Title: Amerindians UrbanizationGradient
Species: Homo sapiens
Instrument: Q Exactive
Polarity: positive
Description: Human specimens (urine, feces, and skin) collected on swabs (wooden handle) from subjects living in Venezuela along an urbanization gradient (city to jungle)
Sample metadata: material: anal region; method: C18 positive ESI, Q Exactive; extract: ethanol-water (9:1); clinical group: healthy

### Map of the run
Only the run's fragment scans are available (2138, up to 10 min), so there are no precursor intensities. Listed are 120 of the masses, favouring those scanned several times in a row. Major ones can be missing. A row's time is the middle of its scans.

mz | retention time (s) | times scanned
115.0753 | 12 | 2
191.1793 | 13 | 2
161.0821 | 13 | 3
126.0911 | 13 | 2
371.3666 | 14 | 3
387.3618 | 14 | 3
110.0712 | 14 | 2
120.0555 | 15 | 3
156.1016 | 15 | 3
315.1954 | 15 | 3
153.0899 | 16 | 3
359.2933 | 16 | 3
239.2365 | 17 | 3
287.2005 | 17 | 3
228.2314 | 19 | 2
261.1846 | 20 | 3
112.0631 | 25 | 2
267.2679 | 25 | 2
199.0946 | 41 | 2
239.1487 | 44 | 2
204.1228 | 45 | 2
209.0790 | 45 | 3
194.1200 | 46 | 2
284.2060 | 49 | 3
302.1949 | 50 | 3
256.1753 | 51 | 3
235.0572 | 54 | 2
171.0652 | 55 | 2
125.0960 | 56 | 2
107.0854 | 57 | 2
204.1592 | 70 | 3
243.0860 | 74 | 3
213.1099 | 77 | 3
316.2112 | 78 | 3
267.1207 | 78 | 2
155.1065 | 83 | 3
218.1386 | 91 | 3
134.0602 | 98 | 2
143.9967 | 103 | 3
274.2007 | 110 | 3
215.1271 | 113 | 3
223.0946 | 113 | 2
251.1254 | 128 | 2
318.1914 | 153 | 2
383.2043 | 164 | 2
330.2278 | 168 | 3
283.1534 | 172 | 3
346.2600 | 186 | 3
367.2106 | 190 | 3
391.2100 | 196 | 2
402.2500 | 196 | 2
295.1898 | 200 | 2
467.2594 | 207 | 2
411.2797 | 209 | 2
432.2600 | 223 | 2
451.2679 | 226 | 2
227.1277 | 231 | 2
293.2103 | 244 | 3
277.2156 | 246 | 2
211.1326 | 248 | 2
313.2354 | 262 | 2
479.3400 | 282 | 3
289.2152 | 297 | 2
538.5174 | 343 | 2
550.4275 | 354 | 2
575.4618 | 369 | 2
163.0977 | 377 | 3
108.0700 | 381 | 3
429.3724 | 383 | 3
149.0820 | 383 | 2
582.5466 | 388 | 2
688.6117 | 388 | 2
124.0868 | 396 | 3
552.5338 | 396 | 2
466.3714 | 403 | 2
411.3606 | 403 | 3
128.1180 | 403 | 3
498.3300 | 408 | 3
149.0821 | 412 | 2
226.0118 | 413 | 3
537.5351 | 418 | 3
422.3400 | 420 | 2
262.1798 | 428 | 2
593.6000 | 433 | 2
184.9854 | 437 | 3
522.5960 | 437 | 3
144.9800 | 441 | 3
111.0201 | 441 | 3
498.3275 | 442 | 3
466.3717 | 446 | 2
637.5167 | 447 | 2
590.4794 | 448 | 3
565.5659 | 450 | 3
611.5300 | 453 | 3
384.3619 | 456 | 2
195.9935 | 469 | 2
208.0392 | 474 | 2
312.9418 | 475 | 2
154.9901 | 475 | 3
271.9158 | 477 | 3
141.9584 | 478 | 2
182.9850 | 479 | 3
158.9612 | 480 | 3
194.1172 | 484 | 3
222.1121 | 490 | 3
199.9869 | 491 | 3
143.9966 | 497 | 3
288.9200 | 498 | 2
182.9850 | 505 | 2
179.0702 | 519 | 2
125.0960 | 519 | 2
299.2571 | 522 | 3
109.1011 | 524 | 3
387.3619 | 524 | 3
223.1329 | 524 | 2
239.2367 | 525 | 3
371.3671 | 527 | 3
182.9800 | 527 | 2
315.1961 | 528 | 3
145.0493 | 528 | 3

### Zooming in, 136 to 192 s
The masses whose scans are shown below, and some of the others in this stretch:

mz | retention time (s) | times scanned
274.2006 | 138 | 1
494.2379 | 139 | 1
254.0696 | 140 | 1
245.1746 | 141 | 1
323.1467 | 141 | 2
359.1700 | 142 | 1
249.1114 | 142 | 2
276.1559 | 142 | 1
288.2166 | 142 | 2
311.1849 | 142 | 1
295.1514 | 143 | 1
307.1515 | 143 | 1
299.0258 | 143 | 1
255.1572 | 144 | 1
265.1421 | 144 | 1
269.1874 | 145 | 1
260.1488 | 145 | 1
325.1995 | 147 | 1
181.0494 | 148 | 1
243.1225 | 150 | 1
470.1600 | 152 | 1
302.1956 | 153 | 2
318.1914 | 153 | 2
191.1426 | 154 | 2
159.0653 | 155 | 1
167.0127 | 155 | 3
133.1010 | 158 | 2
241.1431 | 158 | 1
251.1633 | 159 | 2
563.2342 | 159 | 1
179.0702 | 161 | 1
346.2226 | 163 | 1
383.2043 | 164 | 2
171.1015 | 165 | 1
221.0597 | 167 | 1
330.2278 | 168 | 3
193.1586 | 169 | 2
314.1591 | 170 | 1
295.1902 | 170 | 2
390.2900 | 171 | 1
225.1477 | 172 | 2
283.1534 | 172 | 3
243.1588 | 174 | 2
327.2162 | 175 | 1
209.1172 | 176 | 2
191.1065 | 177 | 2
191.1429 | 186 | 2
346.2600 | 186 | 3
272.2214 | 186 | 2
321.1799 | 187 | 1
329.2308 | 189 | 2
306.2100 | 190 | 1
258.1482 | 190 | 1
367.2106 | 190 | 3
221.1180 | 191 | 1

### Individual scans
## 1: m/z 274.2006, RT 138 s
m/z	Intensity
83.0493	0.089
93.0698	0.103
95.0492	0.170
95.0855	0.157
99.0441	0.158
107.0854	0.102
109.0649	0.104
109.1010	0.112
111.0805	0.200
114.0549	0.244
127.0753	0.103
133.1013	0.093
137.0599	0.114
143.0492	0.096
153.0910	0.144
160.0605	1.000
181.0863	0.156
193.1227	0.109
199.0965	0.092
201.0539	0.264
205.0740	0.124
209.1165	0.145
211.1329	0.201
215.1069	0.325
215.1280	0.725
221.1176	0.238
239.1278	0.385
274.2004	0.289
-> Best ion formula, uncertain: C14H28NO4+. (p = 0.59).
Annotated peaks: 274.2004 = C14H28NO4+ precursor; 215.1280 = C11H19O4+ (loss of C3H9N); 211.1329 = C12H19O3+; 193.1227 = C12H17O2+; 160.0605 = C6H10NO4+ (loss of C8H18); 137.0599 = C8H9O2+; 127.0753 = C7H11O2+ (loss of C7H17NO2); 114.0549 = C5H8NO2+ (loss of C9H20O2); 111.0805 = C7H11O+ (loss of C7H17NO3); 109.1010 = C8H13+ (loss of C6H15NO4); 109.0649 = C7H9O+; 107.0854 = C8H11+; 99.0441 = C5H7O2+ (loss of C9H21NO2); 95.0855 = C7H11+ (loss of C7H17NO4); 95.0492 = C6H7O+; 93.0698 = C7H9+; 83.0493 = C5H7O+ (loss of C9H21NO3)

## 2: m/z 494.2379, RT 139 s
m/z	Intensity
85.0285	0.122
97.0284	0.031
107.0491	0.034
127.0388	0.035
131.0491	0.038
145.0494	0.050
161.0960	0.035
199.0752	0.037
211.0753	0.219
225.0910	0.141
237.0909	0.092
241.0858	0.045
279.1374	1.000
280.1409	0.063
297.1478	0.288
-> Likely formula C25H32O9 ([M+NH4]+, ion C25H36NO9+). Some main peaks are unassigned, so the spectrum may be mixed.

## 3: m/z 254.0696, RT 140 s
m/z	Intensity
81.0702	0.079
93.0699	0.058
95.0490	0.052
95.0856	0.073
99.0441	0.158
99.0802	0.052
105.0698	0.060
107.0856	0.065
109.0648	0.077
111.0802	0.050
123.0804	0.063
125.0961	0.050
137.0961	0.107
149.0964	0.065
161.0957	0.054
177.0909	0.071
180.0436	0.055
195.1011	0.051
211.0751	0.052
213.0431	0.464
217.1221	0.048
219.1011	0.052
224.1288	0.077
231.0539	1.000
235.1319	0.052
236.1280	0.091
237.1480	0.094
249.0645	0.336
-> Reads as metal adduct ion. (p = 0.54)

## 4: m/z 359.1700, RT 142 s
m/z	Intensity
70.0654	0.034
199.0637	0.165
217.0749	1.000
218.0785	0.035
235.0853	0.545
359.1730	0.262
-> Formula candidates: C18H23N4O4+ 0.14. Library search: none.

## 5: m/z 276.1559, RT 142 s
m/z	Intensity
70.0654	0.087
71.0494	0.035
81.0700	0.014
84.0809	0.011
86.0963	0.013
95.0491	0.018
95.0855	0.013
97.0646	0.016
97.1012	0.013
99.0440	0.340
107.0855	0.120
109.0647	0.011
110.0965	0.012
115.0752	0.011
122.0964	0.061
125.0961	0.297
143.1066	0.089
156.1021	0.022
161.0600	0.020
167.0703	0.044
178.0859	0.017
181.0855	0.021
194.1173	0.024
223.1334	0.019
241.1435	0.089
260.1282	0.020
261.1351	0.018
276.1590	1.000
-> Small ions: 122.0964 C8H12N+, 107.0855 C8H11+, 71.0494 C4H7O+, 70.0654 C4H8N+. Commonly read as 70.0654 (proline immonium), though other structures fit. Formula: undetermined. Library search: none.

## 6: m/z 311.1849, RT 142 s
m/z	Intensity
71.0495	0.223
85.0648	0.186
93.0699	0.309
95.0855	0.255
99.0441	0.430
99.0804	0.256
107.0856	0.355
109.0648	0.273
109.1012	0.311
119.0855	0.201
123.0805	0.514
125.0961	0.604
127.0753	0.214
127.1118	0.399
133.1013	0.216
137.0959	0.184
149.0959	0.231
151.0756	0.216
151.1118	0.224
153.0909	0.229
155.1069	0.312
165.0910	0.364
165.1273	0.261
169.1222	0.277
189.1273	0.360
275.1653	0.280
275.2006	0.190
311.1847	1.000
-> Best ion formula, uncertain: C17H27O5+. (p = 0.87).
Annotated peaks: 311.1847 = C17H27O5+ precursor; 275.1653 = C17H23O3+ (loss of 2 H2O); 189.1273 = C13H17O+ (loss of C4H10O4); 169.1222 = C10H17O2+ (loss of C7H10O3); 165.1273 = C11H17O+ (loss of C6H10O4); 165.0910 = C10H13O2+ (loss of C7H14O3); 155.1069 = C9H15O2+ (loss of C8H12O3); 153.0909 = C9H13O2+ (loss of C8H14O3); 151.1118 = C10H15O+ (loss of C7H12O4); 151.0756 = C9H11O2+ (loss of C8H16O3); 149.0959 = C10H13O+ (loss of C7H14O4); 137.0959 = C9H13O+ (loss of C8H14O4); 127.1118 = C8H15O+ (loss of C9H12O4); 127.0753 = C7H11O2+ (loss of C10H16O3); 123.0805 = C8H11O+ (loss of C9H16O4); 119.0855 = C9H11+ (loss of C8H16O5); 109.1012 = C8H13+; 109.0648 = C7H9O+; 107.0856 = C8H11+; 99.0804 = C6H11O+; 99.0441 = C5H7O2+; 95.0855 = C7H11+; 93.0699 = C7H9+; 85.0648 = C5H9O+; 71.0495 = C4H7O+

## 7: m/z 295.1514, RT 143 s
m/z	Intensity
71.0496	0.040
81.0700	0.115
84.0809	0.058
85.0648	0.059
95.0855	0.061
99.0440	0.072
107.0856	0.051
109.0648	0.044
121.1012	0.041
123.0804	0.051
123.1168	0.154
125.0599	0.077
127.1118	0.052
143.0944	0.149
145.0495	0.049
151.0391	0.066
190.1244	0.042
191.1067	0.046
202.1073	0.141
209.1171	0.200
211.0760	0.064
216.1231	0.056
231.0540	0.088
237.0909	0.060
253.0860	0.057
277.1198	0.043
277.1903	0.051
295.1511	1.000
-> Small ions: 123.1168 C9H15+, 107.0856 C8H11+, 95.0855 C7H11+, 84.0809 C5H10N+, 81.0700 C6H9+, 71.0496 C4H7O+. Commonly read as 84.0809 (lysine or pipecolate immonium), though other structures fit. Formula: undetermined. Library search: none.

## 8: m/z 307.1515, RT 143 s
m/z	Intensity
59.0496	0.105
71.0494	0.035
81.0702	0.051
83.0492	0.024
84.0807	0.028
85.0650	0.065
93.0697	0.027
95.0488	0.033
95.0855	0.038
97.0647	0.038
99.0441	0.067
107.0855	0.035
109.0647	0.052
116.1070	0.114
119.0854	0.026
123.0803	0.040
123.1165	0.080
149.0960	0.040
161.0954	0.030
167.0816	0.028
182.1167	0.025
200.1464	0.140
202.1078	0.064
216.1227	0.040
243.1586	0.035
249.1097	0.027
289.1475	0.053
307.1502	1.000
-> Small ions: 123.1165 C9H15+, 119.0854 C9H11+, 107.0855 C8H11+, 95.0855 C7H11+, 93.0697 C7H9+, 84.0807 C5H10N+, 81.0702 C6H9+, 59.0496 C3H7O+. Commonly read as 84.0807 (lysine or pipecolate immonium), though other structures fit. Formula: undetermined. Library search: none.

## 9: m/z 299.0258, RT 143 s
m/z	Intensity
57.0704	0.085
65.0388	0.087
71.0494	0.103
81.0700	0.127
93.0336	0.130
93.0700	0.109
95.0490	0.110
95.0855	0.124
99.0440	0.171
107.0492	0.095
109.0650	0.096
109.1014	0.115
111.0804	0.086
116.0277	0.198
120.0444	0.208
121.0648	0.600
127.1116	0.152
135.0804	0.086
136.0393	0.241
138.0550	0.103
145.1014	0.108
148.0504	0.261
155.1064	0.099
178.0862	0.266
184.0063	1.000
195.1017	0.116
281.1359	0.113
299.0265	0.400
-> Likely formula C10H10N4O3S2 ([M+H]+, ion C10H11N4O3S2+). (p = 0.85). Likely class: Benzene and substituted derivatives.
Chance of each structure for C10H10N4O3S2 [M+H]+: Cc1nnc(NS(=O)(=O)c2ccc(NC=O)cc2)s1 (in silico): 15%; something else: 85%
Annotated peaks: 299.0265 = C10H11N4O3S2+ precursor; 184.0063 = C7H6NO3S+ (loss of C3H5N3S); 148.0504 = C7H6N3O+ (loss of C3H5NO2S2); 138.0550 = C7H8NO2+ (loss of C3H3N3OS2); 136.0393 = C7H6NO2+ (loss of C3H5N3OS2); 121.0648 = C8H9O+ (loss of C2H2N4O2S2); 120.0444 = C7H6NO+ (loss of C3H5N3O2S2); 116.0277 = C3H6N3S+ (loss of C7H5NO3S); 111.0804 = C7H11O+ (loss of C3N4O2S2); 109.0650 = C7H9O+ (loss of C3H2N4O2S2); 107.0492 = C7H7O+ (loss of C3H4N4O2S2); 99.0440 = C5H7O2+ (loss of C5H4N4OS2); 95.0855 = C7H11+; 95.0490 = C6H7O+; 93.0700 = C7H9+; 93.0336 = C6H5O+; 81.0700 = C6H9+; 71.0494 = C4H7O+; 65.0388 = C5H5+

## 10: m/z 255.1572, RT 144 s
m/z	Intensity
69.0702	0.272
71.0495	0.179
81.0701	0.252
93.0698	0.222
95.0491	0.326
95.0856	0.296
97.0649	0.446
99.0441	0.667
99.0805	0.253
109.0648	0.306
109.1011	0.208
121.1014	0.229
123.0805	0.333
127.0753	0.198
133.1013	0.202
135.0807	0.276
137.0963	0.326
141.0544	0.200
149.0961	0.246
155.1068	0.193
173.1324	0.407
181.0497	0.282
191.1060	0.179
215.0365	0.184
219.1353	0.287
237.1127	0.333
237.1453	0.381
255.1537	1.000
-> Precursor loses 2 H2O to 219.1353. Small ions: 109.1011 C8H13+, 95.0856 C7H11+, 93.0698 C7H9+, 71.0495 C4H7O+, 69.0702 C5H9+. Formula candidates: C14H23O4+ 0.43. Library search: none. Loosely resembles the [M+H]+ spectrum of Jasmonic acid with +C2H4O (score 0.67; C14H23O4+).

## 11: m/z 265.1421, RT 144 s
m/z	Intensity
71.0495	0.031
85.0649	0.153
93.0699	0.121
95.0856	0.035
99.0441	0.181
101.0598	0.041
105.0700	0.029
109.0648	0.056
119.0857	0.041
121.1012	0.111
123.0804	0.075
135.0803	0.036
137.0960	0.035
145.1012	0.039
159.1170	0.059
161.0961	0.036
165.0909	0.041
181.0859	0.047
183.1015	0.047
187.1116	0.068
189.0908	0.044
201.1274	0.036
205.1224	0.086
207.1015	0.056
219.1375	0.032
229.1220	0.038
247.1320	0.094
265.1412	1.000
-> Best ion formula, uncertain: C13H22NaO4+. Another ion of the same compound would help confirm this. (p = 0.80).
Annotated peaks: 265.1412 = C13H22NaO4+ precursor; 247.1320 = C13H20NaO3+ (loss of H2O); 205.1224 = C13H17O2+; 187.1116 = C13H15O+; 183.1015 = C10H15O3+ (loss of C3H7NaO); 181.0859 = C10H13O3+; 165.0909 = C10H13O2+; 161.0961 = C11H13O+; 159.1170 = C12H15+; 145.1012 = C11H13+; 137.0960 = C9H13O+ (loss of C4H9NaO3); 135.0803 = C9H11O+; 123.0804 = C8H11O+ (loss of C5H11NaO3); 119.0857 = C9H11+; 109.0648 = C7H9O+ (loss of C6H13NaO3); 105.0700 = C8H9+; 101.0598 = C5H9O2+ (loss of C8H13NaO2); 99.0441 = C5H7O2+ (loss of C8H15NaO2); 95.0856 = C7H11+ (loss of C6H11NaO4); 93.0699 = C7H9+ (loss of C6H13NaO4); 85.0649 = C5H9O+ (loss of C8H13NaO3); 71.0495 = C4H7O+ (loss of C9H15NaO3)

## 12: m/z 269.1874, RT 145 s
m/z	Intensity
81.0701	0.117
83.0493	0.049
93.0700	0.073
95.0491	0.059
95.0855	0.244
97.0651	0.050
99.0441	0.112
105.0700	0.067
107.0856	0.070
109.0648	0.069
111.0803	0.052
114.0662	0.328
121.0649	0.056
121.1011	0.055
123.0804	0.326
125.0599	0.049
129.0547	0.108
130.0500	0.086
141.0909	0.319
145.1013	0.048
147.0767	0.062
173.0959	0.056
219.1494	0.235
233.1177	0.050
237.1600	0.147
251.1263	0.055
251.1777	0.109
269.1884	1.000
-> Precursor loses H2O to 251.1777. Small ions: 145.1013 C11H13+, 130.0500 C5H8NO3+, 107.0856 C8H11+, 105.0700 C8H9+, 97.0651 C6H9O+, 95.0855 C7H11+, 93.0700 C7H9+, 81.0701 C6H9+. Formula: undetermined. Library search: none.

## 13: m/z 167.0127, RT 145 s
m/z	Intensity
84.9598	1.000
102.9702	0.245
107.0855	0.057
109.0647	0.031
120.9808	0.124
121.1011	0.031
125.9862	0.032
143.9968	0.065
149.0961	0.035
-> Reads as inorganic or metal-containing ion. (p = 0.80)

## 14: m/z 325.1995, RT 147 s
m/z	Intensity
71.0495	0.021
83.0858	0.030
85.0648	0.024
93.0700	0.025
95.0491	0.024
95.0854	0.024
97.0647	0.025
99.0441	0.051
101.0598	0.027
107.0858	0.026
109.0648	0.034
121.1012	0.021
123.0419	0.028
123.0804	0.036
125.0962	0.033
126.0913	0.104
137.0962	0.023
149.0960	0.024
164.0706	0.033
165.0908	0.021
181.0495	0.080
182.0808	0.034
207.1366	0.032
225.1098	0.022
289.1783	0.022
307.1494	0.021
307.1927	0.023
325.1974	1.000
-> Precursor loses 2 H2O to 289.1783. Small ions: 107.0858 C8H11+, 95.0854 C7H11+, 93.0700 C7H9+, 83.0858 C6H11+, 71.0495 C4H7O+. Formula: undetermined. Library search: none.

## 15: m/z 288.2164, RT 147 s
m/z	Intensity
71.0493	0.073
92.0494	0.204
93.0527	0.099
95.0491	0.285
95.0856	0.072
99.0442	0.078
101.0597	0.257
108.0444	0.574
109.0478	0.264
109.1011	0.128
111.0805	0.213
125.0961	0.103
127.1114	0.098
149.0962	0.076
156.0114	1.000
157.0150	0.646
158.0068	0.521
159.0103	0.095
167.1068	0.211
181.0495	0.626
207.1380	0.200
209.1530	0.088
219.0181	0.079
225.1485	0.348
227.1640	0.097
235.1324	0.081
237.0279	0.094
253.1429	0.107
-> Best ion formula, uncertain: C15H30NO4+. Another ion of the same compound would help confirm this.

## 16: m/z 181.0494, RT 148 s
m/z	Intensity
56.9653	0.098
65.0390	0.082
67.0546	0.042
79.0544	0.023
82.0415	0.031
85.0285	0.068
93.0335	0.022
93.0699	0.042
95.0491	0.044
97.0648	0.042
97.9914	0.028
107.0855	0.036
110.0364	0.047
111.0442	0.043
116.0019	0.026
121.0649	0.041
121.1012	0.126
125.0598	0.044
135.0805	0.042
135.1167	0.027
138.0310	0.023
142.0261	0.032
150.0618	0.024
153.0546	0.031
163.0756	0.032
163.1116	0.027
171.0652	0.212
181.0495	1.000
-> Tentatively Syringic acid, COc1cc(C(=O)O)cc(OC)c1O (C9H10O5, [M+H-H2O]+).

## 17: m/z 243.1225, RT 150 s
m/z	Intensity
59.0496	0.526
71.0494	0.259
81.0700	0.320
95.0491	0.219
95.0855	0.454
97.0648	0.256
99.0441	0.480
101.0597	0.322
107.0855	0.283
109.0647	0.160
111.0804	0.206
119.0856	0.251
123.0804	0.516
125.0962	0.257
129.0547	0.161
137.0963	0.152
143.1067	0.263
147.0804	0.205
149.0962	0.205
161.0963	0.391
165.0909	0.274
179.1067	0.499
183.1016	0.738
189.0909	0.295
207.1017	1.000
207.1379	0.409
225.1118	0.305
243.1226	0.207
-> Likely formula C12H18O5 ([M+H]+, ion C12H19O5+). (p = 0.83).
Annotated peaks: 243.1226 = C12H19O5+ precursor; 225.1118 = C12H17O4+ (loss of H2O); 207.1017 = C12H15O3+ (loss of 2 H2O); 189.0909 = C12H13O2+ (loss of 3 H2O); 183.1016 = C10H15O3+ (loss of C2H4O2); 179.1067 = C11H15O2+ (loss of CH2O2 + H2O); 165.0909 = C10H13O2+ (loss of C2H6O3); 161.0963 = C11H13O+; 149.0962 = C10H13O+ (loss of C2H6O4); 147.0804 = C10H11O+; 143.1067 = C8H15O2+ (loss of C4H4O3); 137.0963 = C9H13O+ (loss of C3H6O4); 129.0547 = C6H9O3+ (loss of C6H10O2); 123.0804 = C8H11O+ (loss of C4H8O4); 119.0856 = C9H11+ (loss of C3H8O5); 111.0804 = C7H11O+ (loss of C5H8O4); 109.0647 = C7H9O+ (loss of C5H10O4); 107.0855 = C8H11+ (loss of C4H8O5); 101.0597 = C5H9O2+ (loss of C7H10O3); 99.0441 = C5H7O2+ (loss of C7H12O3); 97.0648 = C6H9O+ (loss of C6H10O4); 95.0855 = C7H11+ (loss of C5H8O5); 95.0491 = C6H7O+ (loss of C6H12O4); 81.0700 = C6H9+ (loss of C6H10O5); 71.0494 = C4H7O+ (loss of C8H12O4); 59.0496 = C3H7O+ (loss of C9H12O4)

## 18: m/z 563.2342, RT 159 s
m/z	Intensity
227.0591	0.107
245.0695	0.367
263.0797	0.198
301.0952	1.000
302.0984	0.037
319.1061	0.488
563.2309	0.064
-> Level 4: C32H32F2N2O5 | [M+H]+.
Annotated peaks: 563.2309 = C32H33F2N2O5+ precursor; 301.0952 = C16H15NO5+•; 263.0797 = C13H13NO5+•

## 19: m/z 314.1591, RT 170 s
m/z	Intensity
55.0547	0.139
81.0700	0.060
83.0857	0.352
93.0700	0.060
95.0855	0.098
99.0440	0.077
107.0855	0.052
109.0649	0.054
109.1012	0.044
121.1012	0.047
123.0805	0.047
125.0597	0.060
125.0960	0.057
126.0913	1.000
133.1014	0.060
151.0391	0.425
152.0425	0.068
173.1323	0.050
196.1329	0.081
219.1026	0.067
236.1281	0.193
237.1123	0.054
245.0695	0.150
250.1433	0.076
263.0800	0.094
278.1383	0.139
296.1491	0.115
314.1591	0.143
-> The ion is C15H24NO6+. A better scan would help confirm this. (p = 0.93).
Annotated peaks: 314.1591 = C15H24NO6+ precursor; 296.1491 = C15H22NO5+ (loss of H2O); 278.1383 = C15H20NO4+ (loss of 2 H2O); 250.1433 = C14H20NO3+ (loss of CH2O2 + H2O); 237.1123 = C13H17O4+ (loss of C2H7NO2); 236.1281 = C13H18NO3+ (loss of C2H6O3); 219.1026 = C13H15O3+; 196.1329 = C11H18NO2+ (loss of C4H6O4); 173.1323 = C13H17+ (loss of C2H7NO6); 151.0391 = C8H7O3+ (loss of C7H17NO3); 126.0913 = C7H12NO+ (loss of C8H12O5); 125.0597 = C7H9O2+ (loss of C8H15NO4); 123.0805 = C8H11O+ (loss of C7H13NO5); 109.1012 = C8H13+; 109.0649 = C7H9O+; 107.0855 = C8H11+; 99.0440 = C5H7O2+; 95.0855 = C7H11+; 93.0700 = C7H9+; 83.0857 = C6H11+; 81.0700 = C6H9+; 55.0547 = C4H7+

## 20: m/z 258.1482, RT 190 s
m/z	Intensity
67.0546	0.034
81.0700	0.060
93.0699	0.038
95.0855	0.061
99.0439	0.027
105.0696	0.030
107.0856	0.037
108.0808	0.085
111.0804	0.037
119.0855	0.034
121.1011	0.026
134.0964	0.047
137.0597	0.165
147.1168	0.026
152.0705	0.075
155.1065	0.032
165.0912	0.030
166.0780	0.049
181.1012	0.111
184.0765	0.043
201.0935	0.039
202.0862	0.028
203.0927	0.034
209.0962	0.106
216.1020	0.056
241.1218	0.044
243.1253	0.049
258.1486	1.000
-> The ion is C16H20NO2+. (p = 0.97).
Annotated peaks: 258.1486 = C16H20NO2+ precursor; 243.1253 = C15H17NO2+•; 241.1218 = C16H17O2+ (loss of NH3); 216.1020 = C13H14NO2+ (loss of C3H6); 209.0962 = C15H13O+; 202.0862 = C12H12NO2+ (loss of C4H8); 184.0765 = C12H10NO+ (loss of C4H10O); 181.1012 = C14H13+ (loss of C2H7NO2); 166.0780 = C13H10+•; 165.0912 = C10H13O2+ (loss of C6H7N); 155.1065 = C9H15O2+ (loss of C7H5N); 152.0705 = C8H10NO2+ (loss of C8H10); 147.1168 = C11H15+ (loss of C5H5NO2); 137.0597 = C8H9O2+ (loss of C8H11N); 134.0964 = C9H12N+ (loss of C7H8O2); 119.0855 = C9H11+ (loss of C7H9NO2); 111.0804 = C7H11O+ (loss of C9H9NO); 108.0808 = C7H10N+ (loss of C9H10O2); 107.0856 = C8H11+ (loss of C8H9NO2); 105.0696 = C8H9+ (loss of C8H11NO2); 99.0439 = C5H7O2+ (loss of C11H13N); 95.0855 = C7H11+ (loss of C9H9NO2); 93.0699 = C7H9+ (loss of C9H11NO2); 81.0700 = C6H9+ (loss of C10H11NO2); 67.0546 = C5H7+ (loss of C11H13NO2)

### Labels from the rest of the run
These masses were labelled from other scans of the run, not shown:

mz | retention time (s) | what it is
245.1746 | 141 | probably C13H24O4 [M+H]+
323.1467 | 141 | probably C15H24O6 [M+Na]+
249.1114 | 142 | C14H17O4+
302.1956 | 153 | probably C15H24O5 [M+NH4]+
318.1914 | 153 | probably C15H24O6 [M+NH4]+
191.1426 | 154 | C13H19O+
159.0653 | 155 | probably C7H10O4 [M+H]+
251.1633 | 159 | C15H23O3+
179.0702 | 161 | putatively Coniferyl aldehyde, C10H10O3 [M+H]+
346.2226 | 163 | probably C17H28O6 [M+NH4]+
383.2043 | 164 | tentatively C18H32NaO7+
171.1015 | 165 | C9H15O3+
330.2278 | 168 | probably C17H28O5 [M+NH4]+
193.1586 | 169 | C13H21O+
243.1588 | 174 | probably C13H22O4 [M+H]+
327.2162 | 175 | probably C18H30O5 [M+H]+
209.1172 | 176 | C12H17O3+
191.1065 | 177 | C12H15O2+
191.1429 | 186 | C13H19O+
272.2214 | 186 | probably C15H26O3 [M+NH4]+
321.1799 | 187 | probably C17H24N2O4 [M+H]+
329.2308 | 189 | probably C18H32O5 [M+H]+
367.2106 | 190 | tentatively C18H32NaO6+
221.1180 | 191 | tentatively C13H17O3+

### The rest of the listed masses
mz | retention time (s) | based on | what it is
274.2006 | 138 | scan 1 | tentatively C14H28NO4+
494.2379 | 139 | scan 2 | probably C25H32O9 [M+NH4]+ (the spectrum may be mixed)
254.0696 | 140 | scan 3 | probably a metal adduct ion
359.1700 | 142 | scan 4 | not assigned
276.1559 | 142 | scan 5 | not assigned
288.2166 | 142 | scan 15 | tentatively C15H30NO4+
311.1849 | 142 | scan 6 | tentatively C17H27O5+
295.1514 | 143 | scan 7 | not assigned
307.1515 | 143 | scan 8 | not assigned
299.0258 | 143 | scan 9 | probably C10H10N4O3S2 [M+H]+
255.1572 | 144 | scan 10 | not assigned
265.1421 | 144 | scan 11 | tentatively C13H22NaO4+
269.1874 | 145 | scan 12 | not assigned
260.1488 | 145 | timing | probably [M+NH4]+ of the molecule that gives 243.1225 (C12H18O5)
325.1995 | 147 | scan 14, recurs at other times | not assigned (perhaps background, or a peak's tail)
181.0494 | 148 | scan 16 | tentatively Syringic acid, C9H10O5 [M+H-H2O]+
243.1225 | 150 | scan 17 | probably C12H18O5 [M+H]+
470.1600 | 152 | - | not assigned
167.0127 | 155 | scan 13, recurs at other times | probably an inorganic or metal-containing ion (perhaps background, or a peak's tail)
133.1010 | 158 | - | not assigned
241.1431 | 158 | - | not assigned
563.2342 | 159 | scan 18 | probably C32H32F2N2O5 [M+H]+
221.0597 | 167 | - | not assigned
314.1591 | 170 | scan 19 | probably C15H24NO6+
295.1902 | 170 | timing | probably [M+H-H2O]+ of the molecule that gives 330.2278 (C17H28O5)
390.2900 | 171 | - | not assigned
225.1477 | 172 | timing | probably [M+H-H2O]+ of the molecule that gives 243.1588 (C13H22O4)
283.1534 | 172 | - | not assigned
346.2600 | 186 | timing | probably [M+NH4]+ of the molecule that gives 329.2308 (C18H32O5)
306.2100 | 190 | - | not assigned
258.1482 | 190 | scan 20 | C16H20NO2+

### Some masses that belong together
- At 150 s, 2 masses probably come from one molecule, C12H18O5: 243.1225 [M+H]+ and 260.1488 [M+NH4]+.
- At 168 s, 2 masses probably come from one molecule, C17H28O5: 330.2278 [M+NH4]+ and 295.1902 [M+H-H2O]+.
- At 174 s, 2 masses probably come from one molecule, C13H22O4: 243.1588 [M+H]+ and 225.1477 [M+H-H2O]+.
- At 189 s, 2 masses probably come from one molecule, C18H32O5: 329.2308 [M+H]+ and 346.2600 [M+NH4]+.